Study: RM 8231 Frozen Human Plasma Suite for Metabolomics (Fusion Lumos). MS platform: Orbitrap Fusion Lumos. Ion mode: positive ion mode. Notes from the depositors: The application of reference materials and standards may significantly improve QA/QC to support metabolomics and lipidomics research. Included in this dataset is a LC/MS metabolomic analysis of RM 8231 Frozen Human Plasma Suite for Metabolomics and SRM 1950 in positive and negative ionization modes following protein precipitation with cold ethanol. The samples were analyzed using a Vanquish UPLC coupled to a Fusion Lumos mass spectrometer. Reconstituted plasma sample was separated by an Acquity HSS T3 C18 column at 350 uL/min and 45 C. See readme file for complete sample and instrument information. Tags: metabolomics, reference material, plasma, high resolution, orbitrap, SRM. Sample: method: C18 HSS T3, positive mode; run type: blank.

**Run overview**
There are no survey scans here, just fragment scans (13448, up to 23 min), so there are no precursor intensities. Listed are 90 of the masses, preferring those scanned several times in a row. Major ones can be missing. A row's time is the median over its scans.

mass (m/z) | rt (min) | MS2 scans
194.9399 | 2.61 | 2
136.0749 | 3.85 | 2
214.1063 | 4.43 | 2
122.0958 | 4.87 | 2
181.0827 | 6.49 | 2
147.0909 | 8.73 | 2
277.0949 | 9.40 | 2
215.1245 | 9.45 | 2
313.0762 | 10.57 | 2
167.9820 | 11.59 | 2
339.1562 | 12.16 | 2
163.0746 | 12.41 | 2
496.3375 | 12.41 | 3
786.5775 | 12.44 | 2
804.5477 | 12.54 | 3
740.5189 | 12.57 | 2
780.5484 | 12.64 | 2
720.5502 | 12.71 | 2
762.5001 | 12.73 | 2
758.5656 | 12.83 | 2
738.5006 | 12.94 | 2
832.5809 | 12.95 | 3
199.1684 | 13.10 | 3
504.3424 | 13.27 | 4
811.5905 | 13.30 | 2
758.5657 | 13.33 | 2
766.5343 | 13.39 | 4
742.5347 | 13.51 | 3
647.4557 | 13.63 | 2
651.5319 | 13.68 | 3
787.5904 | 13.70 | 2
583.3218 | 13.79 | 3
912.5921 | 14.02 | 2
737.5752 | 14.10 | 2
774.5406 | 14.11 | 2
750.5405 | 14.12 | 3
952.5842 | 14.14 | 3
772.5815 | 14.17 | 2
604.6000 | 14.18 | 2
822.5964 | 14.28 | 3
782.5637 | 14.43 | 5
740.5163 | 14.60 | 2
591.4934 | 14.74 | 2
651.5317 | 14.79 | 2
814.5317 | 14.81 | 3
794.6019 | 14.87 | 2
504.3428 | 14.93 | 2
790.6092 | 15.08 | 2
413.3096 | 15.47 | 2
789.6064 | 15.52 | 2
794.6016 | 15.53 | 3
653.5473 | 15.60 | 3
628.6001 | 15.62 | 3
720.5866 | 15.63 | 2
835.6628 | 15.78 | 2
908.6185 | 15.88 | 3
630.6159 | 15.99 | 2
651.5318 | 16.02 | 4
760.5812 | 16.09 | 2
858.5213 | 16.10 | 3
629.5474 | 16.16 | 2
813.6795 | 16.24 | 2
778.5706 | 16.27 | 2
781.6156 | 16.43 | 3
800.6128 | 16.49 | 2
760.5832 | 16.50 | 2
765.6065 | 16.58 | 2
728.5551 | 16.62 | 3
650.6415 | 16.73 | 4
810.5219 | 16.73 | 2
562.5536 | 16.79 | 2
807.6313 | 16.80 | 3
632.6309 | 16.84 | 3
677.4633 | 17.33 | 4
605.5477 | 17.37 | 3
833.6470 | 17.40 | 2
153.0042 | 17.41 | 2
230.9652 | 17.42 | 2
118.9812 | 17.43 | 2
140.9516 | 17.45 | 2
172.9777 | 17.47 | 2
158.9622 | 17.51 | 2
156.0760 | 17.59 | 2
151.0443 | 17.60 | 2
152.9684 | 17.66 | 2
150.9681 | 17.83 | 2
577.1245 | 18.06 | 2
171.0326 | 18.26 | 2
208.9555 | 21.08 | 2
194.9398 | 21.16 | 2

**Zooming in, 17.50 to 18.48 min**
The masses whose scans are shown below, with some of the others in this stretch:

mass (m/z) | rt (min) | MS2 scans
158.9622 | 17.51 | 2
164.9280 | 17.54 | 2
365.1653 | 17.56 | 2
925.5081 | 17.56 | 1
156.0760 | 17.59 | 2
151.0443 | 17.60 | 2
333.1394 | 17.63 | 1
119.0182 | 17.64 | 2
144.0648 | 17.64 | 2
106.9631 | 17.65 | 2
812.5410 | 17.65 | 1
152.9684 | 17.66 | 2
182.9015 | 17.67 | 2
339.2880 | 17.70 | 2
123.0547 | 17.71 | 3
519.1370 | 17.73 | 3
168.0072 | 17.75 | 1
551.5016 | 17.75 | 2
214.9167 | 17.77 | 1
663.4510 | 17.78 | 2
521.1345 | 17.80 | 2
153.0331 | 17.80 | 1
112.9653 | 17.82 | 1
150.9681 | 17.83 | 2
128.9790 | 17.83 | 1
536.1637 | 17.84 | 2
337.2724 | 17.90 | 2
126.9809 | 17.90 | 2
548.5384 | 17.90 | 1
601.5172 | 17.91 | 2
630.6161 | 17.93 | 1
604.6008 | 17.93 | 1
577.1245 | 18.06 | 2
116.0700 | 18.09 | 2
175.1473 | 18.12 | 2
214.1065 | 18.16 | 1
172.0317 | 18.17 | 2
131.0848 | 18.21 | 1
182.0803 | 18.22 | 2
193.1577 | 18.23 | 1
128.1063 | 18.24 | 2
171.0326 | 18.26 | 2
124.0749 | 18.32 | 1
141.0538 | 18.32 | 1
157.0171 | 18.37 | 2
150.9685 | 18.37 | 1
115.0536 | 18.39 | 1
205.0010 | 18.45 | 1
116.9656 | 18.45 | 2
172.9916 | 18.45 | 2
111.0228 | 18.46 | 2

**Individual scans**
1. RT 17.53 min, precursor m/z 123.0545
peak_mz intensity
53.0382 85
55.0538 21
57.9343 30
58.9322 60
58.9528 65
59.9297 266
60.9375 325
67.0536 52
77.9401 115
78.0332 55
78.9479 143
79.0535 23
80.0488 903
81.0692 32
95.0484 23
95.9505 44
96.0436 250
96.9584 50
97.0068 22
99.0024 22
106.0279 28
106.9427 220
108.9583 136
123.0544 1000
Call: Best structure, with high confidence: Nicotinamide, NC(=O)c1cccnc1 (C6H6N2O, [M+H]+).

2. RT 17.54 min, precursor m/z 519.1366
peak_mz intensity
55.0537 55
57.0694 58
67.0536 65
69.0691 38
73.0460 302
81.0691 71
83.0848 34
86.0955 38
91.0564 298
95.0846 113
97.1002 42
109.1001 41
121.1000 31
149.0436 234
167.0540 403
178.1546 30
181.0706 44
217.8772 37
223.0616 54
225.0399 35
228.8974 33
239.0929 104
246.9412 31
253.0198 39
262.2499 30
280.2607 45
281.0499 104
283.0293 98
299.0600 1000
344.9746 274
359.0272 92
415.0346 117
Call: Low-mass fragments fit 95.0846 C7H11+, 81.0691 C6H9+, 67.0536 C5H7+, 57.0694 C4H9+, 55.0537 C4H7+. No formula scored well. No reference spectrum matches.

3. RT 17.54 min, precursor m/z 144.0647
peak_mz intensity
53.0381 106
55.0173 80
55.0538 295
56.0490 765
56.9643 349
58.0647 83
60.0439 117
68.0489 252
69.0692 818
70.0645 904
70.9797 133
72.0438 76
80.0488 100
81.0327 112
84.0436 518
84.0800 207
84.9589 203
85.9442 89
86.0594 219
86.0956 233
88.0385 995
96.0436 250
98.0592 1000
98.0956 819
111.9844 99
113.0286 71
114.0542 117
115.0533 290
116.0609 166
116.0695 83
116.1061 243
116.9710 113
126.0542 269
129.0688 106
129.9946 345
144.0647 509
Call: Neutral losses: H2O to 126.0542, CH2O2 to 98.0592, C2H4O2 to 84.0436, C2H2O3 to 70.0645. Tentative formulas, best first: C6H10NO3+, score 0.85. Top candidate: [M+H]+ of C6H9NO3. Assuming C6H10NO3+: fragments: 126.0542 C6H8NO2+, 116.0695 C5H10NO2+, 114.0542 C5H8NO2+, 98.0592 C5H8NO+, 96.0436 C5H6NO+, 88.0385 C3H6NO2+, 86.0594 C4H8NO+, 84.0436 C4H6NO+, 81.0327 C5H5O+, 80.0488 C5H6N+, 72.0438 C3H6NO+, 70.0645 C4H8N+, 69.0692 C5H9+, 68.0489 C4H6N+, 60.0439 C2H6NO+, 58.0647 C3H8N+, 56.0490 C3H6N+, 55.0538 C4H7+, 55.0173 C3H3O+, 53.0381 C4H5+. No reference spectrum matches.

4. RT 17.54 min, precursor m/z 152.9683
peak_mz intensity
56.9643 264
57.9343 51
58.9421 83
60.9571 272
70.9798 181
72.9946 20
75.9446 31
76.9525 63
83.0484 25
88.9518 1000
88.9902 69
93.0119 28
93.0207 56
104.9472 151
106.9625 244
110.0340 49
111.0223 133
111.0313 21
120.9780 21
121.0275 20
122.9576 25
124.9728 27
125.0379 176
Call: Neutral losses: CH2O2 to 106.9625, CH2O2 + H2O to 88.9518. No formula scored well. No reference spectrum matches.

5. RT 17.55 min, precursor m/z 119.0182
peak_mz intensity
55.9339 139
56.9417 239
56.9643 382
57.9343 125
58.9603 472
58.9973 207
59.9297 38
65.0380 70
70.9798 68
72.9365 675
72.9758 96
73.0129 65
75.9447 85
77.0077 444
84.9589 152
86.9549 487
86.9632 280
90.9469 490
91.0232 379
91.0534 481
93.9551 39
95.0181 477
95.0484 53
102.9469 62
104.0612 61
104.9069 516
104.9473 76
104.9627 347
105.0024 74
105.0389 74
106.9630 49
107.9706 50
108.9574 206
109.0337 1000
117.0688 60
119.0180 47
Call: Reads as inorganic or metal-containing ion.

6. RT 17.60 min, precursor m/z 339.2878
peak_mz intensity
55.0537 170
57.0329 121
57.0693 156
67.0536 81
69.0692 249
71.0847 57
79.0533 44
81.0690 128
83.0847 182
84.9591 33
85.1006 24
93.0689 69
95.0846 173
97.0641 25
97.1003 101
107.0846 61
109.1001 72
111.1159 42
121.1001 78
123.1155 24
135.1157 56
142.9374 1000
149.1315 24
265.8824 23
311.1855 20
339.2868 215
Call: Ion formula C21H39O3+; adduct and structure open. Likely class: Glycerolipids.
Peaks: 339.2868: C21H39O3+ precursor; 135.1157: C10H15+; 121.1001: C9H13+; 111.1159: C8H15+; 109.1001: C8H13+; 107.0846: C8H11+; 97.1003: C7H13+; 95.0846: C7H11+; 93.0689: C7H9+; 83.0847: C6H11+; 81.0690: C6H9+; 79.0533: C6H7+; 71.0847: C5H11+; 69.0692: C5H9+; 67.0536: C5H7+; 57.0693: C4H9+; 57.0329: C3H5O+; 55.0537: C4H7+

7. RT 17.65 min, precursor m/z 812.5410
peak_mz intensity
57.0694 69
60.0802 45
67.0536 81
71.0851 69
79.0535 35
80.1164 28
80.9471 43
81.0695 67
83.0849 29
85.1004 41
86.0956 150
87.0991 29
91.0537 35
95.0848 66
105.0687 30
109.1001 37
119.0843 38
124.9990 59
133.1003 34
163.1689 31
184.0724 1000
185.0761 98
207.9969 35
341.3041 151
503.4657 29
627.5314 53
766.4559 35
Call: Lipid PS 38:4 (C44H78NO10P, [M+H]+); chains and positions are not fixed.
Peaks: 627.5314: C41H71O4+; 341.3041: C24H39N+•; 184.0724: C5H15NO4P+; 124.9990: C2H6O4P+; 95.0848: C7H11+; 86.0956: C5H12N+; 85.1004: C6H13+; 81.0695: C6H9+; 71.0851: C5H11+; 67.0536: C5H7+; 60.0802: C3H10N+; 57.0694: C4H9+

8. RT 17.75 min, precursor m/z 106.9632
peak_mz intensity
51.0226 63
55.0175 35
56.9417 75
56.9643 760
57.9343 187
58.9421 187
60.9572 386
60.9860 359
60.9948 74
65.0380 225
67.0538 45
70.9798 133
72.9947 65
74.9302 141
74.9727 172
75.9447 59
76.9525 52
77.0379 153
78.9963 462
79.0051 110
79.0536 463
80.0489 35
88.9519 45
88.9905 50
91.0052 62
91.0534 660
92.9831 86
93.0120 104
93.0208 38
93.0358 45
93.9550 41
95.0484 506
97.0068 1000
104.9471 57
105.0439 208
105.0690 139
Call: Neutral losses: CH2O2 to 60.9572. No formula scored well. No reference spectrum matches.

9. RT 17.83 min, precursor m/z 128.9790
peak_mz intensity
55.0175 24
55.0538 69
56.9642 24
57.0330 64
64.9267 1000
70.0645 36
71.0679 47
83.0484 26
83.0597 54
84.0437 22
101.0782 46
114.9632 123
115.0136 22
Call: No formula scored well. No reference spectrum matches.

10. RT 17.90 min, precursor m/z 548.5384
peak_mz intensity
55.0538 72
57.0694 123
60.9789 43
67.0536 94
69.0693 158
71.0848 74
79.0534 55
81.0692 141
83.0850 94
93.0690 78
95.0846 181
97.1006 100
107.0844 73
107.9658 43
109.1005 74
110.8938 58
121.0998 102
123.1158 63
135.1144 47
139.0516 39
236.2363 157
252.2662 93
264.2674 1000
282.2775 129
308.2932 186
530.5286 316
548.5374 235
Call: Lipid: Cer 18:1;O2/18:0 (C36H71NO3, [M+H-H2O]+).
Peaks: 548.5374: C36H70NO2+ precursor; 308.2932: C20H38NO+; 282.2775: C18H36NO+; 264.2674: C18H34N+; 252.2662: C17H34N+; 236.2363: C16H30N+; 123.1158: C9H15+; 121.0998: C9H13+; 109.1005: C8H13+; 107.0844: C8H11+; 97.1006: C7H13+; 95.0846: C7H11+; 93.0690: C7H9+; 83.0850: C6H11+; 81.0692: C6H9+; 79.0534: C6H7+; 71.0848: C5H11+; 69.0693: C5H9+; 67.0536: C5H7+; 57.0694: C4H9+; 55.0538: C4H7+

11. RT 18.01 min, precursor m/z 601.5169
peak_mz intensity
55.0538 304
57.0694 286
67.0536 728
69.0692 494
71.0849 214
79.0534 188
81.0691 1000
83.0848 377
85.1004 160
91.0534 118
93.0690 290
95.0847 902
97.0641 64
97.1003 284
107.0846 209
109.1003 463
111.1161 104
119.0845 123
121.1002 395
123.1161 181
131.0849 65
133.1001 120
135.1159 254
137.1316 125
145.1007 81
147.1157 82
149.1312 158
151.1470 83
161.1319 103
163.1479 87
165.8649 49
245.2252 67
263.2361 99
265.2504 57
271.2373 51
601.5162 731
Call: C39H69O4+; most likely C39H70O5 as [M+H-H2O]+. No structure assigned. Likely class: Glycerolipids.
Peaks: 601.5162: C39H69O4+ precursor; 265.2504: C18H33O+; 263.2361: C18H31O+; 245.2252: C18H29+; 161.1319: C12H17+; 151.1470: C11H19+; 149.1312: C11H17+; 147.1157: C11H15+; 145.1007: C11H13+; 137.1316: C10H17+; 135.1159: C10H15+; 133.1001: C10H13+; 131.0849: C10H11+; 123.1161: C9H15+; 121.1002: C9H13+; 119.0845: C9H11+; 111.1161: C8H15+; 109.1003: C8H13+; 107.0846: C8H11+; 97.1003: C7H13+; 97.0641: C6H9O+; 95.0847: C7H11+; 93.0690: C7H9+; 91.0534: C7H7+; 85.1004: C6H13+; 83.0848: C6H11+; 81.0691: C6H9+; 79.0534: C6H7+; 71.0849: C5H11+; 69.0692: C5H9+; 67.0536: C5H7+; 57.0694: C4H9+; 55.0538: C4H7+

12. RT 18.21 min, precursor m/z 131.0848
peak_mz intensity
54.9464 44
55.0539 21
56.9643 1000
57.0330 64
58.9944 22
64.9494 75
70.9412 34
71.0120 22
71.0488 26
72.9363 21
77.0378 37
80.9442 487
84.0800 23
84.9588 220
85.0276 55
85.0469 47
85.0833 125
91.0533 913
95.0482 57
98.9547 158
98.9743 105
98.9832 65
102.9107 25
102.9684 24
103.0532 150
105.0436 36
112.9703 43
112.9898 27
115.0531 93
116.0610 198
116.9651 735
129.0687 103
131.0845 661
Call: Ion formula C10H11+; adduct and structure open. May be an in-source fragment.

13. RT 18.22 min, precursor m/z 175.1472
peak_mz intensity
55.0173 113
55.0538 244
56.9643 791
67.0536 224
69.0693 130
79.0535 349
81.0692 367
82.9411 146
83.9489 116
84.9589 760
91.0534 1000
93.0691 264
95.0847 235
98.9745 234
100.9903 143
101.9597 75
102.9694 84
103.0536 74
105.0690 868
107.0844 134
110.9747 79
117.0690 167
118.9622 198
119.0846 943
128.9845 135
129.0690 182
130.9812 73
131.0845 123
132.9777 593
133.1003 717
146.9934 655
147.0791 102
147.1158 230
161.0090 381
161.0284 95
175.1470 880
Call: Ion formula C13H19+; adduct and structure open.
Peaks: 175.1470: C13H19+ precursor; 147.1158: C11H15+ loss of C2H4; 133.1003: C10H13+ loss of C3H6; 131.0845: C10H11+ loss of C3H8; 119.0846: C9H11+ loss of C4H8; 117.0690: C9H9+ loss of C4H10; 107.0844: C8H11+ loss of C5H8; 105.0690: C8H9+ loss of C5H10; 103.0536: C8H7+ loss of C5H12; 95.0847: C7H11+ loss of C6H8; 93.0691: C7H9+ loss of C6H10; 91.0534: C7H7+ loss of C6H12; 81.0692: C6H9+ loss of C7H10; 79.0535: C6H7+ loss of C7H12; 69.0693: C5H9+; 67.0536: C5H7+; 55.0538: C4H7+

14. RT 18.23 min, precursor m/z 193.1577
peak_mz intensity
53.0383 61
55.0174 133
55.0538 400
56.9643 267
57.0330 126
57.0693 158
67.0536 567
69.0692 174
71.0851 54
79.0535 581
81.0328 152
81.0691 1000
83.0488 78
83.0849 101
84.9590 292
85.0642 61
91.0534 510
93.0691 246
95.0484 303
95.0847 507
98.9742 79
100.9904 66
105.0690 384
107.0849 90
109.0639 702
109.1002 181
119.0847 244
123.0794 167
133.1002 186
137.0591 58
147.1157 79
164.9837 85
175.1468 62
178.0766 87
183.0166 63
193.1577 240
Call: Ion formula C13H21O+; adduct and structure open.
Peaks: 193.1577: C13H21O+ precursor; 175.1468: C13H19+ loss of H2O; 147.1157: C11H15+ loss of C2H6O; 133.1002: C10H13+ loss of C3H8O; 123.0794: C8H11O+ loss of C5H10; 119.0847: C9H11+ loss of C4H10O; 109.1002: C8H13+ loss of C5H8O; 109.0639: C7H9O+ loss of C6H12; 107.0849: C8H11+ loss of C5H10O; 105.0690: C8H9+ loss of C5H12O; 95.0847: C7H11+ loss of C6H10O; 95.0484: C6H7O+ loss of C7H14; 93.0691: C7H9+; 91.0534: C7H7+; 85.0642: C5H9O+; 83.0849: C6H11+; 83.0488: C5H7O+; 81.0691: C6H9+; 81.0328: C5H5O+; 79.0535: C6H7+; 71.0851: C5H11+; 69.0692: C5H9+; 67.0536: C5H7+; 57.0693: C4H9+; 57.0330: C3H5O+; 55.0538: C4H7+; 55.0174: C3H3O+; 53.0383: C4H5+

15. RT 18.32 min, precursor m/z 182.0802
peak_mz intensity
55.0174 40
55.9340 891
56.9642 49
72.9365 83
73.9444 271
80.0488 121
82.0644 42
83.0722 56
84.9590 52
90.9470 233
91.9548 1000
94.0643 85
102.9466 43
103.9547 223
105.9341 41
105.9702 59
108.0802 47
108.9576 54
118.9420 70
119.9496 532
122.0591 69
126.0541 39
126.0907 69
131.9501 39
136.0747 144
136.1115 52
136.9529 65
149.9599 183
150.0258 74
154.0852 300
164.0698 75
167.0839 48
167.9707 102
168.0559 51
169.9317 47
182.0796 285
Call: Best ion formula, uncertain: C9H12NO3+. This spectrum alone may not be enough to confirm it. Some main peaks are unassigned, so the spectrum may be mixed.

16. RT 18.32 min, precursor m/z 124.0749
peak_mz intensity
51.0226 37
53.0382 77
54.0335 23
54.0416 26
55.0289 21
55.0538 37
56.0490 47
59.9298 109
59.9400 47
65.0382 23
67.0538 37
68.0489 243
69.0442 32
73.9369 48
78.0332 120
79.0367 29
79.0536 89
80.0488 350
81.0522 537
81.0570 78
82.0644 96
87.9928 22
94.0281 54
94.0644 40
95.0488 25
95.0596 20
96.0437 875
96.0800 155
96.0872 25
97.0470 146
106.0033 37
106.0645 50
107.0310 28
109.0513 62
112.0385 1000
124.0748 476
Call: C7H10NO+; most likely C7H9NO as [M+H]+. No structure assigned.

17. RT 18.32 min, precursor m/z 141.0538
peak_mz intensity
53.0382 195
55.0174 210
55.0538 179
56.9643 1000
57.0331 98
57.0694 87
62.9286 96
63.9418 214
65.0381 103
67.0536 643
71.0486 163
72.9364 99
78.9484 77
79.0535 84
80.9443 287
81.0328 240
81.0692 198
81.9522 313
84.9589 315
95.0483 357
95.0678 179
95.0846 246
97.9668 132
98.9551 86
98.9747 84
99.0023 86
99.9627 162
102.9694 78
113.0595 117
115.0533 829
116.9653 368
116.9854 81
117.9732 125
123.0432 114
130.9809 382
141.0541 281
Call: Neutral losses: CH2O2 to 95.0483, C2H4O2 to 81.0328, C2H2O3 to 67.0536, C3H2O3 to 55.0538. Low-mass fragments fit 123.0432 C7H7O2+, 113.0595 C6H9O2+, 95.0483 C6H7O+, 81.0692 C6H9+, 81.0328 C5H5O+, 79.0535 C6H7+, 71.0486 C4H7O+, 67.0536 C5H7+, 65.0381 C5H5+, 57.0331 C3H5O+, 55.0538 C4H7+, 55.0174 C3H3O+, 53.0382 C4H5+. No formula scored well. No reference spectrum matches.

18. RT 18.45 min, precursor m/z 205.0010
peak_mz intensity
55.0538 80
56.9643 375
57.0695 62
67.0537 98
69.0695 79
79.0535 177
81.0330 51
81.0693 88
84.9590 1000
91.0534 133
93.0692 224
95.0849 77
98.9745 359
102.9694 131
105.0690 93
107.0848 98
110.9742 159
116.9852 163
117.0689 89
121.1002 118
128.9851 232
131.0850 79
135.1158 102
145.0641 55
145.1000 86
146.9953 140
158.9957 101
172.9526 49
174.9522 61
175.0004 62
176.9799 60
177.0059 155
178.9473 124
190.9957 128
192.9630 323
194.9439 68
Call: Likely calcium adduct ion: CaC5H9O6+.

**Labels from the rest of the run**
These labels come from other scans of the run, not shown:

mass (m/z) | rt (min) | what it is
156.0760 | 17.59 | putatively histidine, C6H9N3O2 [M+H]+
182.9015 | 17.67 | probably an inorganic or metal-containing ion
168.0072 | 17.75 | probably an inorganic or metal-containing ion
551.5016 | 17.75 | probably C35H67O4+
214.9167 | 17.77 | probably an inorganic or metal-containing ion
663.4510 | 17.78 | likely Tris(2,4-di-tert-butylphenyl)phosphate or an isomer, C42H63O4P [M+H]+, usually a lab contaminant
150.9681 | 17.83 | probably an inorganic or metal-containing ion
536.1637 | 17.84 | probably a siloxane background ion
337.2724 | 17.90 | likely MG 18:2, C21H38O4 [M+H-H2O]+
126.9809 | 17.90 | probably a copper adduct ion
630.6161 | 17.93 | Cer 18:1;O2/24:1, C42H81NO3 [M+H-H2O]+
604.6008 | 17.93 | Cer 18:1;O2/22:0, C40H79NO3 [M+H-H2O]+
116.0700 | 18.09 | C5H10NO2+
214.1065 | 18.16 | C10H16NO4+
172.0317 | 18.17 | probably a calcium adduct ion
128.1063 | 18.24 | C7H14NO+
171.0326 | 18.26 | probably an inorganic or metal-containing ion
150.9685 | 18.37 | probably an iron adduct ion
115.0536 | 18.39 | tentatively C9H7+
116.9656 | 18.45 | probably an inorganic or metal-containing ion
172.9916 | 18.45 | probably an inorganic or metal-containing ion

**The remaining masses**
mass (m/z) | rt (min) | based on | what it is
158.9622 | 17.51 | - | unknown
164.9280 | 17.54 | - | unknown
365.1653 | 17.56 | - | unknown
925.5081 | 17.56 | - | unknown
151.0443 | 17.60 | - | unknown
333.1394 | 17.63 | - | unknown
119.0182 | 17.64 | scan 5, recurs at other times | probably an inorganic or metal-containing ion (perhaps background, or a peak's tail)
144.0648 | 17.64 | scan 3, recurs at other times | unknown (perhaps background, or a peak's tail)
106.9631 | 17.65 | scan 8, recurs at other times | unknown (perhaps background, or a peak's tail)
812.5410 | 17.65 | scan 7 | PS 38:4, C44H78NO10P [M+H]+
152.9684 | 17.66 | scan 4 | unknown
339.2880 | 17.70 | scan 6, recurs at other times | C21H39O3+ (perhaps background, or a peak's tail)
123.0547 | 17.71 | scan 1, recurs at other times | likely Nicotinamide, C6H6N2O [M+H]+ (perhaps background, or a peak's tail)
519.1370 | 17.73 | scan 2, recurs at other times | unknown (perhaps background, or a peak's tail)
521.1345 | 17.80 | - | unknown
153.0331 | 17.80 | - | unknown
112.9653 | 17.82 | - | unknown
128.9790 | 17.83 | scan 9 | unknown
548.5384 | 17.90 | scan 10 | Cer 18:1;O2/18:0, C36H71NO3 [M+H-H2O]+
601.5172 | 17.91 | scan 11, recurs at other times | probably C39H70O5 [M+H-H2O]+ (perhaps background, or a peak's tail)
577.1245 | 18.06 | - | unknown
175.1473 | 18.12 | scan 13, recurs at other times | C13H19+ (perhaps background, or a peak's tail)
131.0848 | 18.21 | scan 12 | probably C10H11+
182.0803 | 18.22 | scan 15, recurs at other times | tentatively C9H12NO3+ (the spectrum may be mixed) (perhaps background, or a peak's tail)
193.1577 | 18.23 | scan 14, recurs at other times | C13H21O+ (perhaps background, or a peak's tail)
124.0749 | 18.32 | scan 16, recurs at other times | probably C7H9NO [M+H]+ (perhaps background, or a peak's tail)
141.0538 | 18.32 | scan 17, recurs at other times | unknown (perhaps background, or a peak's tail)
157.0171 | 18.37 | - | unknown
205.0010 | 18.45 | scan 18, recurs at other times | probably a calcium adduct ion (perhaps background, or a peak's tail)
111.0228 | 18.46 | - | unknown